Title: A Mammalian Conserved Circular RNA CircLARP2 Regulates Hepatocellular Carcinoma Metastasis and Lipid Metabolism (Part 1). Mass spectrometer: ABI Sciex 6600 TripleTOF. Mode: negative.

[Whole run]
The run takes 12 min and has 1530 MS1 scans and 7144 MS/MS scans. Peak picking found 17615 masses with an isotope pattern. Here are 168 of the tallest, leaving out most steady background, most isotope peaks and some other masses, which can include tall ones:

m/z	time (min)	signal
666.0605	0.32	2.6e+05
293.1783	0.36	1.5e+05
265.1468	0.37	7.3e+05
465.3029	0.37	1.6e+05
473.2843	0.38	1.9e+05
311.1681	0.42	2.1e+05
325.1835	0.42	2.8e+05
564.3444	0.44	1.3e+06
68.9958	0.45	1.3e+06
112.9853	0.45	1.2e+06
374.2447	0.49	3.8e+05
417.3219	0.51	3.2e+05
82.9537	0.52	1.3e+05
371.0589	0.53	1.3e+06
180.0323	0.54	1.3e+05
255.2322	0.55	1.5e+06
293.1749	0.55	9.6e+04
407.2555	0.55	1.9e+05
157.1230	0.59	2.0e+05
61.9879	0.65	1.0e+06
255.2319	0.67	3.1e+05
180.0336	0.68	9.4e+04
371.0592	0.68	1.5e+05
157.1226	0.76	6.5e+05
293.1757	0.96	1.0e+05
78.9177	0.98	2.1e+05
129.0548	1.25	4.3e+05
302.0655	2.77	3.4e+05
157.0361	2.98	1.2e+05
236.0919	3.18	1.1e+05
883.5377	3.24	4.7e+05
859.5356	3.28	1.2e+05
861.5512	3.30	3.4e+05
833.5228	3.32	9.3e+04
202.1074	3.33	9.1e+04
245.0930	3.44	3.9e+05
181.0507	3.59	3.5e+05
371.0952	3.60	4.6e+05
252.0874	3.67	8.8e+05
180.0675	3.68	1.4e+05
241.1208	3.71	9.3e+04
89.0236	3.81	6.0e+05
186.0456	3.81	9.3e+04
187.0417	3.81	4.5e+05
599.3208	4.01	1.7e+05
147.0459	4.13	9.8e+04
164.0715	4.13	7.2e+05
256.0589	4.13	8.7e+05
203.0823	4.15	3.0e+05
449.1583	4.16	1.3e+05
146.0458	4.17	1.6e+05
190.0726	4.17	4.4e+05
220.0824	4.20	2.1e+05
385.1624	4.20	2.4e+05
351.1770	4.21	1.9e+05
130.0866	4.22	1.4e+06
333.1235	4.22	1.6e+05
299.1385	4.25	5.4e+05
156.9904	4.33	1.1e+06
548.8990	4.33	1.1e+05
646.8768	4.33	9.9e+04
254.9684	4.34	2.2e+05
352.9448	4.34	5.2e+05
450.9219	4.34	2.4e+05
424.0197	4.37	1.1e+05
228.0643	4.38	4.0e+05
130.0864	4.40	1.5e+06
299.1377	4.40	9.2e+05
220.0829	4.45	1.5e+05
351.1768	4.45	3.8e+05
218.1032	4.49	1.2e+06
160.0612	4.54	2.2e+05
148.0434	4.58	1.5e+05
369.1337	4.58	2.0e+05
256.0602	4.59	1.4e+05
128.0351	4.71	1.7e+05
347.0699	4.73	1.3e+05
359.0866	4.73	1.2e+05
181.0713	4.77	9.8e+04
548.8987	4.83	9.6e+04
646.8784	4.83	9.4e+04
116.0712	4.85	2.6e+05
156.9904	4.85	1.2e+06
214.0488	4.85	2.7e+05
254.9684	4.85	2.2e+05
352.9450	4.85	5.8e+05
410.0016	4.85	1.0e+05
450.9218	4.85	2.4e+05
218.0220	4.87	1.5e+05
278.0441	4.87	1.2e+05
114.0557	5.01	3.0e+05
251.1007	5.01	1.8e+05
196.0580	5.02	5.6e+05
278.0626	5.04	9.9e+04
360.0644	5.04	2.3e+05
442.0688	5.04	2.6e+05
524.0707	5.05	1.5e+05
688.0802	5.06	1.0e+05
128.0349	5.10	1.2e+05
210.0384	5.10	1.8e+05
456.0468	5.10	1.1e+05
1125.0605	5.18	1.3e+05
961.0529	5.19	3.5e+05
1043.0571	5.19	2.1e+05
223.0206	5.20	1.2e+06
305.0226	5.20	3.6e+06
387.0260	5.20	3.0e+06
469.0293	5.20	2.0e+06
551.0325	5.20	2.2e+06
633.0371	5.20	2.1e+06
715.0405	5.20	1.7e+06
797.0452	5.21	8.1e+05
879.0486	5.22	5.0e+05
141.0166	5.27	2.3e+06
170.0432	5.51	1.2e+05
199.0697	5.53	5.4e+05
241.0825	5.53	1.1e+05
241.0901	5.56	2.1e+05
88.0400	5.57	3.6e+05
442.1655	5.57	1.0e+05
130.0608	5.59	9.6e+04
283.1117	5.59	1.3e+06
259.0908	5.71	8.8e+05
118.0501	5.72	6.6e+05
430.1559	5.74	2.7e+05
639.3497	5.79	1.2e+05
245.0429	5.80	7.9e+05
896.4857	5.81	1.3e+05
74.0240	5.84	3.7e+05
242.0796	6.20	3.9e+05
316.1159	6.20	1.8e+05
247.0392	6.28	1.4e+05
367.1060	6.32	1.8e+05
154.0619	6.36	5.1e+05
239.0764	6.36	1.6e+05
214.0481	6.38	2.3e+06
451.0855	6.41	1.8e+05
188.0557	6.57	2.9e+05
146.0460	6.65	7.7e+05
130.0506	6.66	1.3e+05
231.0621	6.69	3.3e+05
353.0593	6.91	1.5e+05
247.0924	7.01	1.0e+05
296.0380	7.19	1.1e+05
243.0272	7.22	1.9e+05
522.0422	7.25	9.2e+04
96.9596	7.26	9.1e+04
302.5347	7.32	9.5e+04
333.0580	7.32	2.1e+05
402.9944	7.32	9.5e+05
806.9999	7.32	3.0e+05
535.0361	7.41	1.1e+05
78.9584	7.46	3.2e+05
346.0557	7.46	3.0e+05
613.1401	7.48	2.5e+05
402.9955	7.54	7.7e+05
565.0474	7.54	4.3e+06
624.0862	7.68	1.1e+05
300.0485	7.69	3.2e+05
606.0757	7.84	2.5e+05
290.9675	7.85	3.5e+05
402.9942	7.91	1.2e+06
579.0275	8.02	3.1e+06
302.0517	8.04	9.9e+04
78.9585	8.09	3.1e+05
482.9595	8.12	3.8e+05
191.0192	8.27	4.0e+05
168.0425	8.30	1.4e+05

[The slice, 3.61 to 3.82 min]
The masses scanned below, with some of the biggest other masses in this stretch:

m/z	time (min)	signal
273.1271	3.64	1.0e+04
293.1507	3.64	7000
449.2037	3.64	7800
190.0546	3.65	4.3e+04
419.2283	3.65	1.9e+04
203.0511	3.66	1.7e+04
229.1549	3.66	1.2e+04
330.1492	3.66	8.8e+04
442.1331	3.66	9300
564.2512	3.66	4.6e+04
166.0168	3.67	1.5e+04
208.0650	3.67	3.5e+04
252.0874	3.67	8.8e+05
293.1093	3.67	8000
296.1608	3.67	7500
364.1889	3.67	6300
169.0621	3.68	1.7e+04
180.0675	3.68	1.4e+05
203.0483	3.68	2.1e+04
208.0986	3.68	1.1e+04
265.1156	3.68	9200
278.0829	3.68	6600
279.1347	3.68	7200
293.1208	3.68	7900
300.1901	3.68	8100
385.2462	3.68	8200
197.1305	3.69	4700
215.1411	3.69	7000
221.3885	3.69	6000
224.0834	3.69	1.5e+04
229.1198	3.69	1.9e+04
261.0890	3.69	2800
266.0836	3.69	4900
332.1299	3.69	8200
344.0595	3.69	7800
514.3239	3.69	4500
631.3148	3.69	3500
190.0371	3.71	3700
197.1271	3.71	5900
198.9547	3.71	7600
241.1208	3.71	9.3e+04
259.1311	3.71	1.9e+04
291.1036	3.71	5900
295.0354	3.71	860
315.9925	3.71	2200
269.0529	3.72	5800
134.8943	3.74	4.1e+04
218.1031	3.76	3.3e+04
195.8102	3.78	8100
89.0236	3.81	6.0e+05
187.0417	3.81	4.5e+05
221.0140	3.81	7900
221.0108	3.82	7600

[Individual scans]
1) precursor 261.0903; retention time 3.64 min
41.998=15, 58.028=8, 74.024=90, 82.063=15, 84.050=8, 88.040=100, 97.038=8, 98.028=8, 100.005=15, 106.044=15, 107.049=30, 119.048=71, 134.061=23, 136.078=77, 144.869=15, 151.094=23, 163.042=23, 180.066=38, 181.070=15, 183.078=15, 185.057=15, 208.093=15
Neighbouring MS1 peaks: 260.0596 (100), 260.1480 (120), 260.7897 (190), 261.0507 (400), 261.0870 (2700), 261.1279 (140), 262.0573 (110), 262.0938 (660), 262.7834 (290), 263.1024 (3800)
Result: Small ions: 100.005 C3H2NO3-, 88.040 C3H6NO2-, 74.024 C2H4NO2-. Commonly read as 74.024 (glycinate), though other structures fit.

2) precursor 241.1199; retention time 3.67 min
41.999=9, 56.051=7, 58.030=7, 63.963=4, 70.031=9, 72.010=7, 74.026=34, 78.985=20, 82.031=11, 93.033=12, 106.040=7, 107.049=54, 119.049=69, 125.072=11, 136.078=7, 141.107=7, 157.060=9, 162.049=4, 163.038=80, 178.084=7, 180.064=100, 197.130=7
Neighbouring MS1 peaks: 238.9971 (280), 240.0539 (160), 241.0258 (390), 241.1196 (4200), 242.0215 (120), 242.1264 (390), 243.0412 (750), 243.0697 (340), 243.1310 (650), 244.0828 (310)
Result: Ion C11H17N2O4-, likely [M-H]- of C11H18N2O4; structure open. Much of the strong signal is not assigned to this ion.

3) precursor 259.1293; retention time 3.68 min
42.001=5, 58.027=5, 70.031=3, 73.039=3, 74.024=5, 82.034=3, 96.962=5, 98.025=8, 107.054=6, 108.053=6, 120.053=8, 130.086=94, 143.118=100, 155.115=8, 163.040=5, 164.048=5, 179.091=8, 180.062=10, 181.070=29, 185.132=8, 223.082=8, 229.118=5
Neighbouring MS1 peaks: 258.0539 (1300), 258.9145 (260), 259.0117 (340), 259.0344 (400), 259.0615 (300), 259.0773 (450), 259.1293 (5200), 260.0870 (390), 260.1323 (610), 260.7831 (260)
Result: Ion C11H19N2O5-, likely [M-H]- of C11H20N2O5; structure open.

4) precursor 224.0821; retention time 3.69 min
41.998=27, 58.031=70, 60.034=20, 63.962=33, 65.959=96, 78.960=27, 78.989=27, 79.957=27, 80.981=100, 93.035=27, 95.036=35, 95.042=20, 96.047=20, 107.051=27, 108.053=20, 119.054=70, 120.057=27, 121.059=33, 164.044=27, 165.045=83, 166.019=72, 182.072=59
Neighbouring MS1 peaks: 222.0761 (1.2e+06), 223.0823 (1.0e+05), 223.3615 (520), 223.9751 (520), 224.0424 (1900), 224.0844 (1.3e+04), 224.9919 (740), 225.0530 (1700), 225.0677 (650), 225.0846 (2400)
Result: Losses from the precursor: C2H2O to 182.072. Small ions: 107.051 C7H7O-.

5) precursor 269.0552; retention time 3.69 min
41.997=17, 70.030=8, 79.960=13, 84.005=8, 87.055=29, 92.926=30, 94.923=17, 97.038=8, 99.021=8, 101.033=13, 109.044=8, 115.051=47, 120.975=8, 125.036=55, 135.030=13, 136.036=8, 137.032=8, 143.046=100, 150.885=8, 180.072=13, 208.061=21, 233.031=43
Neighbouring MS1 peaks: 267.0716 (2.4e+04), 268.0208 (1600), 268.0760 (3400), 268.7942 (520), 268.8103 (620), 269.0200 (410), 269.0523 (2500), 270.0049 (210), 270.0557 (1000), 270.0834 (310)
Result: Small ions: 87.055 C3H7N2O-, 70.030 C3H4NO-.

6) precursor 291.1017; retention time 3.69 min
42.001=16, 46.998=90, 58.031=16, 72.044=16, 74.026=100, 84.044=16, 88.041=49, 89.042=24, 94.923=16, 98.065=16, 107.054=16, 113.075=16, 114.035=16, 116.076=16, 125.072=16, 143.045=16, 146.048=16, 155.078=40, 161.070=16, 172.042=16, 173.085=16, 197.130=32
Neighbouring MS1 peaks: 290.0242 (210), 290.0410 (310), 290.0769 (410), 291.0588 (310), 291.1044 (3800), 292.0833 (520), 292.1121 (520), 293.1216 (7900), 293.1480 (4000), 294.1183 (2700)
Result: Small ions: 88.041 C3H6NO2-, 74.026 C2H4NO2-, 72.044 C3H6NO-. Commonly read as 74.026 (glycinate), though other structures fit.

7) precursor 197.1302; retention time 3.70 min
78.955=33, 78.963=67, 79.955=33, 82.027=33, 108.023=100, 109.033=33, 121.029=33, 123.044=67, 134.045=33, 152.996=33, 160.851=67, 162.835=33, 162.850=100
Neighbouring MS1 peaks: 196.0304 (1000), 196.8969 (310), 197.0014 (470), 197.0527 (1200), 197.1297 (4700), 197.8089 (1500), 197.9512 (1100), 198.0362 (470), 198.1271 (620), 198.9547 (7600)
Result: Best ion formula, uncertain: C10H17N2O2-. Another ion of the same compound would help confirm this. Much of the strong signal is not assigned to this ion.

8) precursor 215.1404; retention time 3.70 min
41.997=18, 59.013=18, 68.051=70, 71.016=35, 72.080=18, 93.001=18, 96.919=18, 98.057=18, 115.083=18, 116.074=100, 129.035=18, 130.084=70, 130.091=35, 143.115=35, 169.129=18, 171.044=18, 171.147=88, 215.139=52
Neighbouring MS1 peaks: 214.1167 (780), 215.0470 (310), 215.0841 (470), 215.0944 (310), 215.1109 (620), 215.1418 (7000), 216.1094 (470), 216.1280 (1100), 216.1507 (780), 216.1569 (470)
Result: Ion C10H19N2O3-, likely [M-H]- of C10H20N2O3; structure open. Much of the strong signal is not assigned to this ion.

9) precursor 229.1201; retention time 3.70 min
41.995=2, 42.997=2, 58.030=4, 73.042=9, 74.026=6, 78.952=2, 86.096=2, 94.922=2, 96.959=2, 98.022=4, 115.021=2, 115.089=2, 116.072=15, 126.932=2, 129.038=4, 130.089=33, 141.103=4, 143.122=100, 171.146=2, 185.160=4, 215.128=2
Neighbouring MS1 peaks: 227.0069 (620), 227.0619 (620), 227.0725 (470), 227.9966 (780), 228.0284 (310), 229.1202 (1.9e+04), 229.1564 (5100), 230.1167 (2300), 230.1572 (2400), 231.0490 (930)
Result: Ion C10H17N2O4-, likely [M-H]- of C10H18N2O4; structure open. Much of the strong signal is not assigned to this ion.

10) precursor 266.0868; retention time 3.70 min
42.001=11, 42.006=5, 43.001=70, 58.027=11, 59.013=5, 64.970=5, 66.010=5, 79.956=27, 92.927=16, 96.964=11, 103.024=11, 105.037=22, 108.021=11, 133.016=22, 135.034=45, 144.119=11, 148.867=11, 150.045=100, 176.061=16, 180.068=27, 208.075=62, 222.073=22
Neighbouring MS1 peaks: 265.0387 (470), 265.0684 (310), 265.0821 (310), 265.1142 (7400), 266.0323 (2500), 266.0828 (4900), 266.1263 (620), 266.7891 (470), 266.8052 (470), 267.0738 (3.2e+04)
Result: Small ions: 59.013 C2H3O2-.

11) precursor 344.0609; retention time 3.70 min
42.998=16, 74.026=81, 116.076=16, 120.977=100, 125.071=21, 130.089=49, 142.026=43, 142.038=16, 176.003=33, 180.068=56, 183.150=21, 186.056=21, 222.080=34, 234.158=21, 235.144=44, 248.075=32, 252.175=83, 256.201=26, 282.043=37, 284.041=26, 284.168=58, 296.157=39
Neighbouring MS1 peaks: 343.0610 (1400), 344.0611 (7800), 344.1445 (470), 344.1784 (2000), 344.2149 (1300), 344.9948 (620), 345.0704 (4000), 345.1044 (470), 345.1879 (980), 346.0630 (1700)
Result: Losses from the precursor: C2H4O2 to 284.041. Small ions: 74.026 C2H4NO2-. Commonly read as 74.026 (glycinate), though other structures fit.

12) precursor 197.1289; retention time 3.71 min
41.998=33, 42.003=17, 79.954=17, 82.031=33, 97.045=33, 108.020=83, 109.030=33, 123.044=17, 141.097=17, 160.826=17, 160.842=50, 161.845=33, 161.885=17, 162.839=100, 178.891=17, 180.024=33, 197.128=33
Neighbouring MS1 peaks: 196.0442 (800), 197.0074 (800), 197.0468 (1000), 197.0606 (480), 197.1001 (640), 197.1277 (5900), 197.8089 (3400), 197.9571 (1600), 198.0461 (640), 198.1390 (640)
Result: Ion formula C10H17N2O2-; adduct and structure open. Possibly formed in the source. Much of the strong signal is not assigned to this ion. The spectrum may be mixed.

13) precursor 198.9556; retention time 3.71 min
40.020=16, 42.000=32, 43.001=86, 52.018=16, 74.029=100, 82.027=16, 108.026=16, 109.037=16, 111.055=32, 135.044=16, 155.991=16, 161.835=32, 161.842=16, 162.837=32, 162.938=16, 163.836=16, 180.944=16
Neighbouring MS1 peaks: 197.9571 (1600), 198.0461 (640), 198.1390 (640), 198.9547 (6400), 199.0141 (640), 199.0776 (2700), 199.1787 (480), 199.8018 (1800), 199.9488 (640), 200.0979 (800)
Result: Losses from the precursor: H2O to 180.944.

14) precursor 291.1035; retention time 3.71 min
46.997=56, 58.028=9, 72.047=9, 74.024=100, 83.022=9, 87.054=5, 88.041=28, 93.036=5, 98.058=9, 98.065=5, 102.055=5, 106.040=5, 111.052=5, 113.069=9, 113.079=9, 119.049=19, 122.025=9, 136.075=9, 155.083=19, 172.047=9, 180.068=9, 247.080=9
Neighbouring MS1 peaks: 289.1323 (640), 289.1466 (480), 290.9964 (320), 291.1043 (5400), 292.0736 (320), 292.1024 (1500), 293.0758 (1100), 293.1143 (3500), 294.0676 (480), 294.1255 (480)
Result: Small ions: 88.041 C3H6NO2-, 74.024 C2H4NO2-, 72.047 C3H6NO-. Commonly read as 74.024 (glycinate), though other structures fit.

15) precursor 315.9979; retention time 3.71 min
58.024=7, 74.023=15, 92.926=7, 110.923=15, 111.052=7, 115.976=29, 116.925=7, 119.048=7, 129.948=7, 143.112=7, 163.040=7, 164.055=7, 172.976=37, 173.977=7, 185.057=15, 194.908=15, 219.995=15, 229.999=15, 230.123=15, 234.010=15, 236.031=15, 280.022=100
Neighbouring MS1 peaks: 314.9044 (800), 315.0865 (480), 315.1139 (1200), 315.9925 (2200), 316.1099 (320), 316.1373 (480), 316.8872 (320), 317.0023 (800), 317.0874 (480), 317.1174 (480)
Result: Losses from the precursor: HCl to 280.022, HPO3 to 236.031.

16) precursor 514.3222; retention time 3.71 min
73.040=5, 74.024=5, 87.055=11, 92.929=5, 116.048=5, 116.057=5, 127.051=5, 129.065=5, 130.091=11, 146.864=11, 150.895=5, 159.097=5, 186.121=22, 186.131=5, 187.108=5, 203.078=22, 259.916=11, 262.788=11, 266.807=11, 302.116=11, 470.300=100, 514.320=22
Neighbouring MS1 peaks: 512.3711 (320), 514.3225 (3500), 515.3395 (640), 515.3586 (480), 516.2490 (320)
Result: Small ions: 87.055 C3H7N2O-, 74.024 C2H4NO2-, 73.040 C2H5N2O-.

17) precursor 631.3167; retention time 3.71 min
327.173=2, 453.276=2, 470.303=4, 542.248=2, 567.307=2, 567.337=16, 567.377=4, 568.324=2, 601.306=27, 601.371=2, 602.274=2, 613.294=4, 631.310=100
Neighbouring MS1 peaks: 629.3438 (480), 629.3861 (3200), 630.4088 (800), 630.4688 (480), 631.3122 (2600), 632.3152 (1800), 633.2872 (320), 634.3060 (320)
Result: Losses from the precursor: CH2O to 601.306. Formula candidates: C33H48N2O8P- 0.69. Top candidate: [M-H]- of C33H49N2O8P. Assuming C33H48N2O8P-: assigned ions: 601.306 C32H46N2O7P-, 542.248 C33H37NO4P-.

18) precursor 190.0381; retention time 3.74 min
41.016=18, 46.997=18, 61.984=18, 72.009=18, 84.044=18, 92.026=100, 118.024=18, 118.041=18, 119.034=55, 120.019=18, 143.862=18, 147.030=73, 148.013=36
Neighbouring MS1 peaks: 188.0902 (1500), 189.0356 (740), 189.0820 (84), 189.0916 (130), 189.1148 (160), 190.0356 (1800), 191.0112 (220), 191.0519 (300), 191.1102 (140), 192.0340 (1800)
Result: Best ion formula, uncertain: C7H4N5O2-. Much of the strong signal is not assigned to this ion.

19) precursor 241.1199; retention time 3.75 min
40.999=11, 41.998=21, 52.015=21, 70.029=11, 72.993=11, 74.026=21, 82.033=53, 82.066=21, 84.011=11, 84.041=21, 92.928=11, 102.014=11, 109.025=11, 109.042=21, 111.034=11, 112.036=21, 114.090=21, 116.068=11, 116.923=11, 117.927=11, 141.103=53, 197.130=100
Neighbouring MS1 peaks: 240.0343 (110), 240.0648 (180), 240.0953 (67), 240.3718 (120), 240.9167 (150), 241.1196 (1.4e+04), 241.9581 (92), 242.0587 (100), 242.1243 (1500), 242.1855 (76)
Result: Ion C11H17N2O4-, likely [M-H]- of C11H18N2O4; structure open. Estimated probability 0.82.
Chance of each structure for C11H18N2O4 [M-H]-:
Pyroglutamylleucine, CC(C)CC(NC(=O)C1CCC(=O)N1)C(=O)O (0.38)
PyroglutamylIsoleucine, CCC(C)C(NC(=O)C1CCC(=O)N1)C(=O)O (0.12)
2-[(5-oxopyrrolidine-2-carbonyl)amino]hexanoic acid, CCCCC(NC(=O)C1CCC(=O)N1)C(=O)O (0.06)
not listed (0.44)
Assigned peaks:
41.998 CNO-
70.029 C3H4NO-
72.993 C2HO3-
74.026 C2H4NO2-
82.066 C5H8N-
109.042 C5H5N2O-
141.103 C7H13N2O-
197.130 C10H17N2O2- (loss of CO2)

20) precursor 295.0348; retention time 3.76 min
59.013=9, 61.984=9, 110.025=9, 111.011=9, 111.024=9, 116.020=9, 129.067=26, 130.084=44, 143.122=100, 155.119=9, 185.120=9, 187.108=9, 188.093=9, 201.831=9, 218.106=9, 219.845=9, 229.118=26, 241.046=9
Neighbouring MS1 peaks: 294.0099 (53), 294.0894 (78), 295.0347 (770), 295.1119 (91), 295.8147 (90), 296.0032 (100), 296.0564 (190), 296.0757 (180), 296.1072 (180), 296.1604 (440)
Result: Small ions: 110.025 C5H4NO2-, 59.013 C2H3O2-.

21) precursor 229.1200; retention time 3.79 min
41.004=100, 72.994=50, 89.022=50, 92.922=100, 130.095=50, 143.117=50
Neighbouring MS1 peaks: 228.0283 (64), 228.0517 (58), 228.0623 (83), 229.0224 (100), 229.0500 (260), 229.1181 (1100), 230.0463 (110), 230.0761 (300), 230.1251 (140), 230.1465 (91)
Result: Best ion formula, uncertain: C10H17N2O4-. A better scan would help confirm this.

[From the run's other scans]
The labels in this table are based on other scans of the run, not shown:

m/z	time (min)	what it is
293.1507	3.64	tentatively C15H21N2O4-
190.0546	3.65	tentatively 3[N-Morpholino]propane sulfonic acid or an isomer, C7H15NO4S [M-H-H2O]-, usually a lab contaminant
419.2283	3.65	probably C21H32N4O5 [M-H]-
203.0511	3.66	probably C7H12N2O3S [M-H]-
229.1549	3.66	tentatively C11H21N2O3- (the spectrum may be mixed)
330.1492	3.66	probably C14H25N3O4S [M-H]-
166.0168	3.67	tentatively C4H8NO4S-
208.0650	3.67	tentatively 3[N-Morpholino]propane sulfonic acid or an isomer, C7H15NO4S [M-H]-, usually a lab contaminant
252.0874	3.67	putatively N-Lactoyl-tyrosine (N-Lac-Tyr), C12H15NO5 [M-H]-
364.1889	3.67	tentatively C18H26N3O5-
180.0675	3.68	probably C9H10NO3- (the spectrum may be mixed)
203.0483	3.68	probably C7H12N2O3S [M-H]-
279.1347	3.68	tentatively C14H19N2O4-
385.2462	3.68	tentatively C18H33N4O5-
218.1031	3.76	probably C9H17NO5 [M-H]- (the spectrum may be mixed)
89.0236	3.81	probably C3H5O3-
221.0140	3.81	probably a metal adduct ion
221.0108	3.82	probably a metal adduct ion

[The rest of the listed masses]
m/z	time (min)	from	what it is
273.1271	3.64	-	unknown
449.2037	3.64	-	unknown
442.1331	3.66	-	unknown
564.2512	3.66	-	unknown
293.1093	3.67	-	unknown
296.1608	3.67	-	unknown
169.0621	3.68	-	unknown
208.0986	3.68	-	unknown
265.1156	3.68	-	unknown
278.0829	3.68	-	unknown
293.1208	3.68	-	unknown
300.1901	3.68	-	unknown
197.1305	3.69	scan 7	tentatively C10H17N2O2- (the spectrum may be mixed)
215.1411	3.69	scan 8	probably C10H20N2O3 [M-H]- (the spectrum may be mixed)
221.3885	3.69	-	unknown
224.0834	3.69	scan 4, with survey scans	probably an isotope peak of 222.0767
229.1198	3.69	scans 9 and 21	probably C10H18N2O4 [M-H]- (the spectrum may be mixed)
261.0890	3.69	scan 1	unknown
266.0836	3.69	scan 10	unknown
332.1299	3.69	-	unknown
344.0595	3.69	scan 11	unknown
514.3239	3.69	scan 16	unknown
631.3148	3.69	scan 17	unknown
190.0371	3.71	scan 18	tentatively C7H4N5O2- (the spectrum may be mixed)
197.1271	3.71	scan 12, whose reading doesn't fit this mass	unknown
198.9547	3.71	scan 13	unknown
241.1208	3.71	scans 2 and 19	probably C11H18N2O4 [M-H]- (the spectrum may be mixed)
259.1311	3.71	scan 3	probably C11H20N2O5 [M-H]-
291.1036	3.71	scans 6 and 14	unknown
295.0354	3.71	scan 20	unknown
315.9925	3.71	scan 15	unknown
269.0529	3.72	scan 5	unknown
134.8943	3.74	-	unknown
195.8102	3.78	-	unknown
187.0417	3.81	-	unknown